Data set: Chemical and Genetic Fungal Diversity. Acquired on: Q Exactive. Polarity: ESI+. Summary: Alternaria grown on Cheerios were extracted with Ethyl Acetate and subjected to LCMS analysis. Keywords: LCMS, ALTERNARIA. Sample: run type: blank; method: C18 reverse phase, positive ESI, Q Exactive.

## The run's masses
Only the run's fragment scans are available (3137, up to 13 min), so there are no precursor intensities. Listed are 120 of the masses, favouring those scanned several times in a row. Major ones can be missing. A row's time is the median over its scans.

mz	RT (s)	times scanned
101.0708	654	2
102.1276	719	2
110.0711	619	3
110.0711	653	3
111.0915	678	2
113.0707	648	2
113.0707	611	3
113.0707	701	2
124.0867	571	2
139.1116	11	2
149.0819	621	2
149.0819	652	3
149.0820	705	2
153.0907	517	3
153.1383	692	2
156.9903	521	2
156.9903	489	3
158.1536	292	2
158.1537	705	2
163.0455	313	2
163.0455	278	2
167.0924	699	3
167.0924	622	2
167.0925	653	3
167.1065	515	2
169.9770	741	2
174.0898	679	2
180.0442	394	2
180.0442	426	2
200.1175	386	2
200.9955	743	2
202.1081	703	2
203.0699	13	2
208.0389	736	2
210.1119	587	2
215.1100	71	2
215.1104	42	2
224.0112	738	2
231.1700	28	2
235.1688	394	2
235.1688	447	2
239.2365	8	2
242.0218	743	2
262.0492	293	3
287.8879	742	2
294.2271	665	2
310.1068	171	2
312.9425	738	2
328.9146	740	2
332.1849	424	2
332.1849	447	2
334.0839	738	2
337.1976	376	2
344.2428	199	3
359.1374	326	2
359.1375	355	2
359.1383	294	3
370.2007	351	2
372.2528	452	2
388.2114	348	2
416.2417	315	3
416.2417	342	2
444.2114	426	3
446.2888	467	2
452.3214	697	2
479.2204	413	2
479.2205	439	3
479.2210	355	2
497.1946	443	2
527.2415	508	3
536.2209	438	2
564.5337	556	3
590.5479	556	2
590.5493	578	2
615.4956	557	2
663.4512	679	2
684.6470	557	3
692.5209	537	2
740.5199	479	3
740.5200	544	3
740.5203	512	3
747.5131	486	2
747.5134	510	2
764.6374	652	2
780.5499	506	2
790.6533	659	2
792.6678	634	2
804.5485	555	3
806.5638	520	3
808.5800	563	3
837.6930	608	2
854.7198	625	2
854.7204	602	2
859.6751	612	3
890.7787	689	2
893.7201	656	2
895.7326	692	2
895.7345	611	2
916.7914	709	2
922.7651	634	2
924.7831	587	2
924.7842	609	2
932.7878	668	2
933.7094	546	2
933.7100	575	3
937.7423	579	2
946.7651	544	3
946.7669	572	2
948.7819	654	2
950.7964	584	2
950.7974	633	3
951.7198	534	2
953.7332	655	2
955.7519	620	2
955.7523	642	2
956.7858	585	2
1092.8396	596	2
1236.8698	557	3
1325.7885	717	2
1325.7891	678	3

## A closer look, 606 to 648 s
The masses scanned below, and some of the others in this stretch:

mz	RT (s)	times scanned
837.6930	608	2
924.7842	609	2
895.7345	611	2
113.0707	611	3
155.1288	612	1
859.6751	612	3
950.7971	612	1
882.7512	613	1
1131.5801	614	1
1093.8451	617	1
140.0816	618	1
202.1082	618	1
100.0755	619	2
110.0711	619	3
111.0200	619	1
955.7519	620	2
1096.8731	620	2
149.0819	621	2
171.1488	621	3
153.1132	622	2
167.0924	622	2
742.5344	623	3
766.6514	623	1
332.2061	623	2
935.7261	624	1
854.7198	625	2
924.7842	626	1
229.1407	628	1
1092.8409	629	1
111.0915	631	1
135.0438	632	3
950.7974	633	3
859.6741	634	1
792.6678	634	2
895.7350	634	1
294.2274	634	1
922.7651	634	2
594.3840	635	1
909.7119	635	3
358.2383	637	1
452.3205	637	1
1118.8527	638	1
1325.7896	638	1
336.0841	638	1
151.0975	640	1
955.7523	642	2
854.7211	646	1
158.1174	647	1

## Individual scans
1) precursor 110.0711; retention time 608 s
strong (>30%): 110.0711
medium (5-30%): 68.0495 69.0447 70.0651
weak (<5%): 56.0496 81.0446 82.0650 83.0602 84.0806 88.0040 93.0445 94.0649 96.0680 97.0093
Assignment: Ion formula C5H8N3+; adduct and structure open. Estimated probability 1.00.
Peaks:
  56.0496: C3H6N+ (C2H2N2 lost)
  68.0495: C4H6N+ (CH2N2 lost)
  69.0447: C3H5N2+ (C2H3N lost)
  70.0651: C4H8N+ (CN2 lost)
  81.0446: C4H5N2+ (CH3N lost)
  83.0602: C4H7N2+ (HCN lost)
  93.0445: C5H5N2+ (NH3 lost)
  110.0711: precursor

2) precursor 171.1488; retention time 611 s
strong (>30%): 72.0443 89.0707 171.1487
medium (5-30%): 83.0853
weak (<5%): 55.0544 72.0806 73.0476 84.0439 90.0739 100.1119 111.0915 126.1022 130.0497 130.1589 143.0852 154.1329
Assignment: Likely formula C9H18N2O ([M+H]+, ion C9H19N2O+). Estimated probability 0.90.
Peaks:
  72.0443: C3H6NO+ (C6H13N lost)
  83.0853: C6H11+ (C3H8N2O lost)
  89.0707: C3H9N2O+ (C6H10 lost)
  100.1119: C6H14N+ (C3H5NO lost)
  171.1487: precursor
Candidates for C9H18N2O [M+H]+, with the chance of each:
  3-Cyclohexyl-1,1-dimethylurea, CN(C)C(=O)NC1CCCCC1: 0.28
  other: 0.72

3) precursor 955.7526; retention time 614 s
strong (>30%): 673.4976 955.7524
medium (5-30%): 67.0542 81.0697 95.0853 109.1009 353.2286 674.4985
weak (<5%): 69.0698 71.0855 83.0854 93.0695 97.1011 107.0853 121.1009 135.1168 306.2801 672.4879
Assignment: Best ion formula, uncertain: C57H104NaO9+.
Peaks:
  67.0542: C5H7+
  69.0698: C5H9+
  71.0855: C5H11+
  81.0697: C6H9+
  83.0854: C6H11+
  93.0695: C7H9+
  95.0853: C7H11+
  97.1011: C7H13+
  107.0853: C8H11+
  109.1009: C8H13+
  121.1009: C9H13+
  135.1168: C10H15+
  353.2286: C18H34NaO5+
  673.4976: C39H70NaO7+
  955.7524: precursor

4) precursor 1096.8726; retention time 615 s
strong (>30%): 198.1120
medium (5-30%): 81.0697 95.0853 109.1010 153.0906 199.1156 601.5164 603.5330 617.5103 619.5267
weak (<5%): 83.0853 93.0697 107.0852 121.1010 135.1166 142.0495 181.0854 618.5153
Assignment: Small ions: 109.1010 C8H13+, 95.0853 C7H11+, 81.0697 C6H9+.

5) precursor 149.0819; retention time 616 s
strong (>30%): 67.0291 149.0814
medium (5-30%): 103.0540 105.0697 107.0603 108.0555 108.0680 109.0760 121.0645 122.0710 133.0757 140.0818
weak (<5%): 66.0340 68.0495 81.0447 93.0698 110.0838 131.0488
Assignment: Ion formula C7H9N4+; adduct and structure open. Estimated probability 1.00.
Peaks:
  66.0340: C4H4N+ (C3H5N3 lost)
  67.0291: C3H3N2+ (C4H6N2 lost)
  68.0495: C4H6N+ (C3H3N3 lost)
  107.0603: C6H7N2+ (CH2N2 lost)
  108.0555: C5H6N3+ (C2H3N lost)
  108.0680: C6H8N2+•
  109.0760: C6H9N2+ (CN2 lost)
  122.0710: C6H8N3+ (HCN lost)
  149.0814: precursor

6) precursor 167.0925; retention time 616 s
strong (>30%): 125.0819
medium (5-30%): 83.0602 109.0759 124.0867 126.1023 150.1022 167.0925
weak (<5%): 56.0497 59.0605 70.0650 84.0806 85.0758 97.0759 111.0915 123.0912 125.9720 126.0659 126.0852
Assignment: Likely formula C7H10N4O ([M+H]+, ion C7H11N4O+). Estimated probability 0.94.
Peaks:
  83.0602: C4H7N2+ (C3H4N2O lost)
  109.0759: C6H9N2+ (CH2N2O lost)
  124.0867: C6H10N3+ (HNCO lost)
  125.0819: C5H9N4+ (C2H2O lost)
  167.0925: precursor
Candidates for C7H10N4O [M+H]+, with the chance of each:
  CC(=O)Nc1nc(C)nc(C)n1 (in silico): 0.06
  CC(=O)Nc1nnc(C)c(C)n1 (in silico): 0.05
  N-[6-(methylamino)pyrimidin-4-yl]acetamide, CNc1cc(NC(C)=O)ncn1: 0.04
  other: 0.85

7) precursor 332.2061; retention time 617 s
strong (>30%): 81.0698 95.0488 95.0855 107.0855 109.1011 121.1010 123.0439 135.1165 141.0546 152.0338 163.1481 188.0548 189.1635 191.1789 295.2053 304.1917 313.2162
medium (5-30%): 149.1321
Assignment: Best ion formula, uncertain: C16H30NO6+. This scan alone may not settle the call. Estimated probability 0.79.
Peaks:
  81.0698: C6H9+
  95.0488: C6H7O+
  95.0855: C7H11+
  107.0855: C8H11+
  109.1011: C8H13+
  121.1010: C9H13+
  123.0439: C7H7O2+
  135.1165: C10H15+
  141.0546: C7H9O3+
  149.1321: C11H17+
  152.0338: C7H6NO3+
  163.1481: C12H19+
  188.0548: C7H10NO5+
  189.1635: C14H21+
  191.1789: C14H23+

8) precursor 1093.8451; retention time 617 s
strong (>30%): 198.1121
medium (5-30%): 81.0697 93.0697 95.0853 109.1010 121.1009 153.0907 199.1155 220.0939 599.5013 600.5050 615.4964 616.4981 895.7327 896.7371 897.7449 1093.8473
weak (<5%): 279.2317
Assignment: Small ions: 121.1009 C9H13+, 109.1010 C8H13+, 95.0853 C7H11+, 93.0697 C7H9+, 81.0697 C6H9+.

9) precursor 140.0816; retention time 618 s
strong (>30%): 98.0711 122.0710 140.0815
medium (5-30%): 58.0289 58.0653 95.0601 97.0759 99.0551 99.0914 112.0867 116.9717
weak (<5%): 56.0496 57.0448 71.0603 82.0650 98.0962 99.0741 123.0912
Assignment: Ion formula C6H10N3O+; adduct and structure open. Estimated probability 0.99.
Peaks:
  56.0496: C3H6N+ (C3H4N2O lost)
  58.0289: C2H4NO+ (C4H6N2 lost)
  58.0653: C3H8N+ (C3H2N2O lost)
  82.0650: C5H8N+ (CH2N2O lost)
  95.0601: C5H7N2+ (CH3NO lost)
  97.0759: C5H9N2+ (HNCO lost)
  98.0711: C4H8N3+ (C2H2O lost)
  99.0551: C4H7N2O+ (C2H3N lost)
  112.0867: C5H10N3+ (CO lost)
  122.0710: C6H8N3+ (H2O lost)
  140.0815: precursor

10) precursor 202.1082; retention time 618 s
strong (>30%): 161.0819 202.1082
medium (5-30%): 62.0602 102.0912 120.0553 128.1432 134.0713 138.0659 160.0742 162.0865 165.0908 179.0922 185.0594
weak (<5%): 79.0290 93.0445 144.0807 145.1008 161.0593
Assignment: Ion formula C10H12N5+; adduct and structure open. Estimated probability 1.00.
Peaks:
  120.0553: C6H6N3+ (C4H6N2 lost)
  134.0713: C7H8N3+ (C3H4N2 lost)
  160.0742: C8H8N4+•
  161.0819: C8H9N4+ (C2H3N lost)
  202.1082: precursor

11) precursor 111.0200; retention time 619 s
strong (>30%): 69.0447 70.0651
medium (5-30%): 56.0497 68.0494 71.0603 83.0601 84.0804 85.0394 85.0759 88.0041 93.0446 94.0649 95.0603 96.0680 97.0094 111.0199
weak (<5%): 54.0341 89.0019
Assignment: Unassigned.

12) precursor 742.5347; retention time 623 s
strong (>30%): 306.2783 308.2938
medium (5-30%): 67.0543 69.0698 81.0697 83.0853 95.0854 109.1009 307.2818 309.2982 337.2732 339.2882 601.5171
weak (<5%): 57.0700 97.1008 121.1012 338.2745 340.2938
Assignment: Tentatively LNAPE 18:1/N-18:2, CCCCCC=CCC=CCCCCCCCC(=O)NCCOP(=O)(O)OCC(O)COC(=O)CCCCCCCC=CCCCCCCCC or a related isomer (C41H76NO8P, [M+H]+). Estimated probability 0.56. Likely class: Glycerophospholipids.
Peaks:
  57.0700: C4H9+
  67.0543: C5H7+
  69.0698: C5H9+
  81.0697: C6H9+
  83.0853: C6H11+
  95.0854: C7H11+
  97.1008: C7H13+
  109.1009: C8H13+
  306.2783: C20H36NO+
  308.2938: C20H38NO+
  337.2732: C21H37O3+
  339.2882: C21H39O3+
  601.5171: C39H69O4+

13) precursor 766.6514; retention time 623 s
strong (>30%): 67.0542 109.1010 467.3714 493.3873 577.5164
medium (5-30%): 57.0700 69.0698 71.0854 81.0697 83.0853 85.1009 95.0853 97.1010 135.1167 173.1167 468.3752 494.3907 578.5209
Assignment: Best ion formula, uncertain: C46H88NO7+.
Peaks:
  57.0700: C4H9+
  67.0542: C5H7+
  69.0698: C5H9+
  71.0854: C5H11+
  81.0697: C6H9+
  83.0853: C6H11+
  85.1009: C6H13+
  95.0853: C7H11+
  97.1010: C7H13+
  109.1010: C8H13+
  135.1167: C10H15+
  173.1167: C9H17O3+
  467.3714: C28H51O5+
  493.3873: C30H53O5+
  577.5164: C37H69O4+

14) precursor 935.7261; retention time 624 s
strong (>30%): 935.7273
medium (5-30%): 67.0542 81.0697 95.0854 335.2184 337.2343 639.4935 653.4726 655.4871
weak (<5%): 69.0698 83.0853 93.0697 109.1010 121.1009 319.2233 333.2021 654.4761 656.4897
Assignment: Best ion formula, uncertain: C57H100NaO8+.
Peaks:
  67.0542: C5H7+
  69.0698: C5H9+
  81.0697: C6H9+
  83.0853: C6H11+
  93.0697: C7H9+
  95.0854: C7H11+
  109.1010: C8H13+
  121.1009: C9H13+
  319.2233: C18H32NaO3+
  333.2021: C18H30NaO4+
  335.2184: C18H32NaO4+
  337.2343: C18H34NaO4+
  639.4935: C39H68NaO5+
  653.4726: C39H66NaO6+
  655.4871: C39H68NaO6+
  935.7273: precursor

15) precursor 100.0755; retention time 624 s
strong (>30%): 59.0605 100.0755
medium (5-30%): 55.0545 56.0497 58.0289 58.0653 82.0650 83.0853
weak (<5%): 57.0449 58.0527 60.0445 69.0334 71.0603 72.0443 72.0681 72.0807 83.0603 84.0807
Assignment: Ion formula C5H10NO+; adduct and structure open.

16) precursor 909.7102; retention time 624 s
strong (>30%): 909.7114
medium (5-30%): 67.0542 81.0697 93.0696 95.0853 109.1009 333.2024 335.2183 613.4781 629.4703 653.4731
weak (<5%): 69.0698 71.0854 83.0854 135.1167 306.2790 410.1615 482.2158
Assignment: Best ion formula, uncertain: C55H98NaO8+.
Peaks:
  67.0542: C5H7+
  69.0698: C5H9+
  71.0854: C5H11+
  81.0697: C6H9+
  83.0854: C6H11+
  93.0696: C7H9+
  95.0853: C7H11+
  109.1009: C8H13+
  135.1167: C10H15+
  333.2024: C18H30NaO4+
  335.2183: C18H32NaO4+
  613.4781: C37H66NaO5+
  653.4731: C39H66NaO6+
  909.7114: precursor

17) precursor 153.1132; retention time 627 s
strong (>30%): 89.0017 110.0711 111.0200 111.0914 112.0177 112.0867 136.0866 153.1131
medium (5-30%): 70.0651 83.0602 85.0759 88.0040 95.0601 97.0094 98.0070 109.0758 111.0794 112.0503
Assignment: Ion formula C7H13N4+; adduct and structure open. Estimated probability 0.97.
Peaks:
  70.0651: C4H8N+ (C3H5N3 lost)
  83.0602: C4H7N2+ (C3H6N2 lost)
  85.0759: C4H9N2+ (C3H4N2 lost)
  95.0601: C5H7N2+ (C2H6N2 lost)
  109.0758: C6H9N2+ (CH4N2 lost)
  110.0711: C5H8N3+ (C2H5N lost)
  111.0914: C6H11N2+ (CH2N2 lost)
  112.0867: C5H10N3+ (C2H3N lost)
  136.0866: C7H10N3+ (NH3 lost)
  153.1131: precursor

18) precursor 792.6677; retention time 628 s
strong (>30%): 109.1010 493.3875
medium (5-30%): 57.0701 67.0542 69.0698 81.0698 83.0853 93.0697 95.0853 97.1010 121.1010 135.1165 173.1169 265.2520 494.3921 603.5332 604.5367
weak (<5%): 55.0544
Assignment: Best ion formula, uncertain: C48H90NO7+.
Peaks:
  55.0544: C4H7+
  57.0701: C4H9+
  67.0542: C5H7+
  69.0698: C5H9+
  81.0698: C6H9+
  83.0853: C6H11+
  93.0697: C7H9+
  95.0853: C7H11+
  97.1010: C7H13+
  109.1010: C8H13+
  121.1010: C9H13+
  135.1165: C10H15+
  173.1169: C9H17O3+
  265.2520: C18H33O+
  493.3875: C30H53O5+
  603.5332: C39H71O4+

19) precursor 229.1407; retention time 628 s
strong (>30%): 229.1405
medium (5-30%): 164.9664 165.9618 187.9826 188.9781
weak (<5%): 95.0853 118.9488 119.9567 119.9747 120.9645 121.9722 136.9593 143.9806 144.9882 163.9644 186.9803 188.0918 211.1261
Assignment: Best ion formula, uncertain: C10H22NaO4+. This ion alone may not settle the call.

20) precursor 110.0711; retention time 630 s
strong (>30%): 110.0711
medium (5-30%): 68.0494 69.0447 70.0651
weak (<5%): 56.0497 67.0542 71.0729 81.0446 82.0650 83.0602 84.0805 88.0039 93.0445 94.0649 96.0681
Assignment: Ion formula C5H8N3+; adduct and structure open. Estimated probability 1.00.
Peaks:
  56.0497: C3H6N+ (C2H2N2 lost)
  68.0494: C4H6N+ (CH2N2 lost)
  69.0447: C3H5N2+ (C2H3N lost)
  70.0651: C4H8N+ (CN2 lost)
  81.0446: C4H5N2+ (CH3N lost)
  83.0602: C4H7N2+ (HCN lost)
  93.0445: C5H5N2+ (NH3 lost)
  110.0711: precursor

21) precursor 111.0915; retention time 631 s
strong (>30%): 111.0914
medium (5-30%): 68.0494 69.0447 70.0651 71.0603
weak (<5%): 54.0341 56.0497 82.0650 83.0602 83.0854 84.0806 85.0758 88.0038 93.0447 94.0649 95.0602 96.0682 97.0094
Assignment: Ion formula C6H11N2+; adduct and structure open. Estimated probability 1.00.
Peaks:
  54.0341: C3H4N+ (C3H7N lost)
  56.0497: C3H6N+ (C3H5N lost)
  68.0494: C4H6N+ (C2H5N lost)
  69.0447: C3H5N2+ (C3H6 lost)
  70.0651: C4H8N+ (C2H3N lost)
  71.0603: C3H7N2+ (C3H4 lost)
  83.0602: C4H7N2+ (C2H4 lost)
  84.0806: C5H10N+ (HCN lost)
  85.0758: C4H9N2+ (C2H2 lost)
  94.0649: C6H8N+ (NH3 lost)
  95.0602: C5H7N2+ (CH4 lost)
  111.0914: precursor

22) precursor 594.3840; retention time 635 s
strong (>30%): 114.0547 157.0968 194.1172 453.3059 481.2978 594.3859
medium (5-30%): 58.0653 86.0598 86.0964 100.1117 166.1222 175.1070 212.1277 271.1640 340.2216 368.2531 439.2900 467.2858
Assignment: Level 3: C30H51N5O7 | [M+H]+ | Destruxin B or isomer | CCC(C)C1NC(=O)C2CCCN2C(=O)C(CC(C)C)OC(=O)CCNC(=O)C(C)N(C)C(=O)C(C(C)C)N(C)C1=O.
Peaks:
  58.0653: C3H8N+
  86.0598: C4H8NO+
  86.0964: C5H12N+
  114.0547: C5H8NO2+
  157.0968: C7H13N2O2+
  175.1070: C7H15N2O3+
  194.1172: C11H16NO2+
  212.1277: C11H18NO3+
  271.1640: C13H23N2O4+
  340.2216: C17H30N3O4+
  368.2531: C19H34N3O4+
  453.3059: C23H41N4O5+
  594.3859: precursor

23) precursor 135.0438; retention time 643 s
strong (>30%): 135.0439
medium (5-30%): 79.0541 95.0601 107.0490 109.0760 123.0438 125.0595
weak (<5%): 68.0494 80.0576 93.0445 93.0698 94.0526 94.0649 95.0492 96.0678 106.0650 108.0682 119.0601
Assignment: Ion formula C8H7O2+; adduct and structure open. Estimated probability 1.00.
Peaks:
  79.0541: C6H7+ (C2O2 lost)
  107.0490: C7H7O+ (CO lost)
  135.0439: precursor

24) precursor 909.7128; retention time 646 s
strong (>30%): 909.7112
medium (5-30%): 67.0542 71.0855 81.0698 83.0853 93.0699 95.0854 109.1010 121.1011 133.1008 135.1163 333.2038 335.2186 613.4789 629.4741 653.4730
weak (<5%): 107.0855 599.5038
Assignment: Best ion formula, uncertain: C55H98NaO8+.
Peaks:
  67.0542: C5H7+
  71.0855: C5H11+
  81.0698: C6H9+
  83.0853: C6H11+
  93.0699: C7H9+
  95.0854: C7H11+
  107.0855: C8H11+
  109.1010: C8H13+
  121.1011: C9H13+
  133.1008: C10H13+
  135.1163: C10H15+
  333.2038: C18H30NaO4+
  335.2186: C18H32NaO4+
  599.5038: C39H67O4+
  613.4789: C37H66NaO5+
  653.4730: C39H66NaO6+
  909.7112: precursor

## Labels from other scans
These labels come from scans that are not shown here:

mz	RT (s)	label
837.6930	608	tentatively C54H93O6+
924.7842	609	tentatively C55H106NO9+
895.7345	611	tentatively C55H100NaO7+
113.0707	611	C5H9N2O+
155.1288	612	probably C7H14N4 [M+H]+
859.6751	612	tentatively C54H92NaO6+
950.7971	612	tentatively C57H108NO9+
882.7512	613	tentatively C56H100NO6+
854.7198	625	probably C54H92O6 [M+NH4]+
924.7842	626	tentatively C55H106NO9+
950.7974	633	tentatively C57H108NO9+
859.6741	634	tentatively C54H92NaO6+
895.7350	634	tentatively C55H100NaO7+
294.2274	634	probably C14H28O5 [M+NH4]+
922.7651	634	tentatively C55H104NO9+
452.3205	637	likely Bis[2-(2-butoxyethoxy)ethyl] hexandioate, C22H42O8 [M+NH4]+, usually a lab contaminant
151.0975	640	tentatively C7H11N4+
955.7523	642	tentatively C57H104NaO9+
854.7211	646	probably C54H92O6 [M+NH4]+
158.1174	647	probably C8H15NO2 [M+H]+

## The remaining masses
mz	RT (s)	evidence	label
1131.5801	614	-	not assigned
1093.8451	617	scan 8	not assigned
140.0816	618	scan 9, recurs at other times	C6H10N3O+ (perhaps background, or a peak's tail)
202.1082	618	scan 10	C10H12N5+
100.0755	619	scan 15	probably C5H10NO+
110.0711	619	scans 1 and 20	C5H8N3+
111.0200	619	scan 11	not assigned
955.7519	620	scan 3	tentatively C57H104NaO9+
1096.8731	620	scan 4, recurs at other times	not assigned (perhaps background, or a peak's tail)
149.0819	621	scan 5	C7H9N4+
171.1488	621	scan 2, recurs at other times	probably C9H18N2O [M+H]+ (perhaps background, or a peak's tail)
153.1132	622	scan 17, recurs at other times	C7H13N4+ (perhaps background, or a peak's tail)
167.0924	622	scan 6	probably C7H10N4O [M+H]+
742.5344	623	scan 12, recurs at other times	tentatively LNAPE 18:1/N-18:2 or an isomer, C41H76NO8P [M+H]+ (perhaps background, or a peak's tail)
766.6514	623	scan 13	tentatively C46H88NO7+
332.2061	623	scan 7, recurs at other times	tentatively C16H30NO6+ (perhaps background, or a peak's tail)
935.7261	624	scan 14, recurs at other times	tentatively C57H100NaO8+ (perhaps background, or a peak's tail)
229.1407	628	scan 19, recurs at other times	tentatively C10H22NaO4+ (perhaps background, or a peak's tail)
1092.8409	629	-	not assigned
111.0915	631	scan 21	C6H11N2+
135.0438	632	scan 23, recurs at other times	C8H7O2+ (perhaps background, or a peak's tail)
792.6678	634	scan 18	tentatively C48H90NO7+
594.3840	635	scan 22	tentatively Destruxin B or an isomer, C30H51N5O7 [M+H]+
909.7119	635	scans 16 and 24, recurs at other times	tentatively C55H98NaO8+ (perhaps background, or a peak's tail)
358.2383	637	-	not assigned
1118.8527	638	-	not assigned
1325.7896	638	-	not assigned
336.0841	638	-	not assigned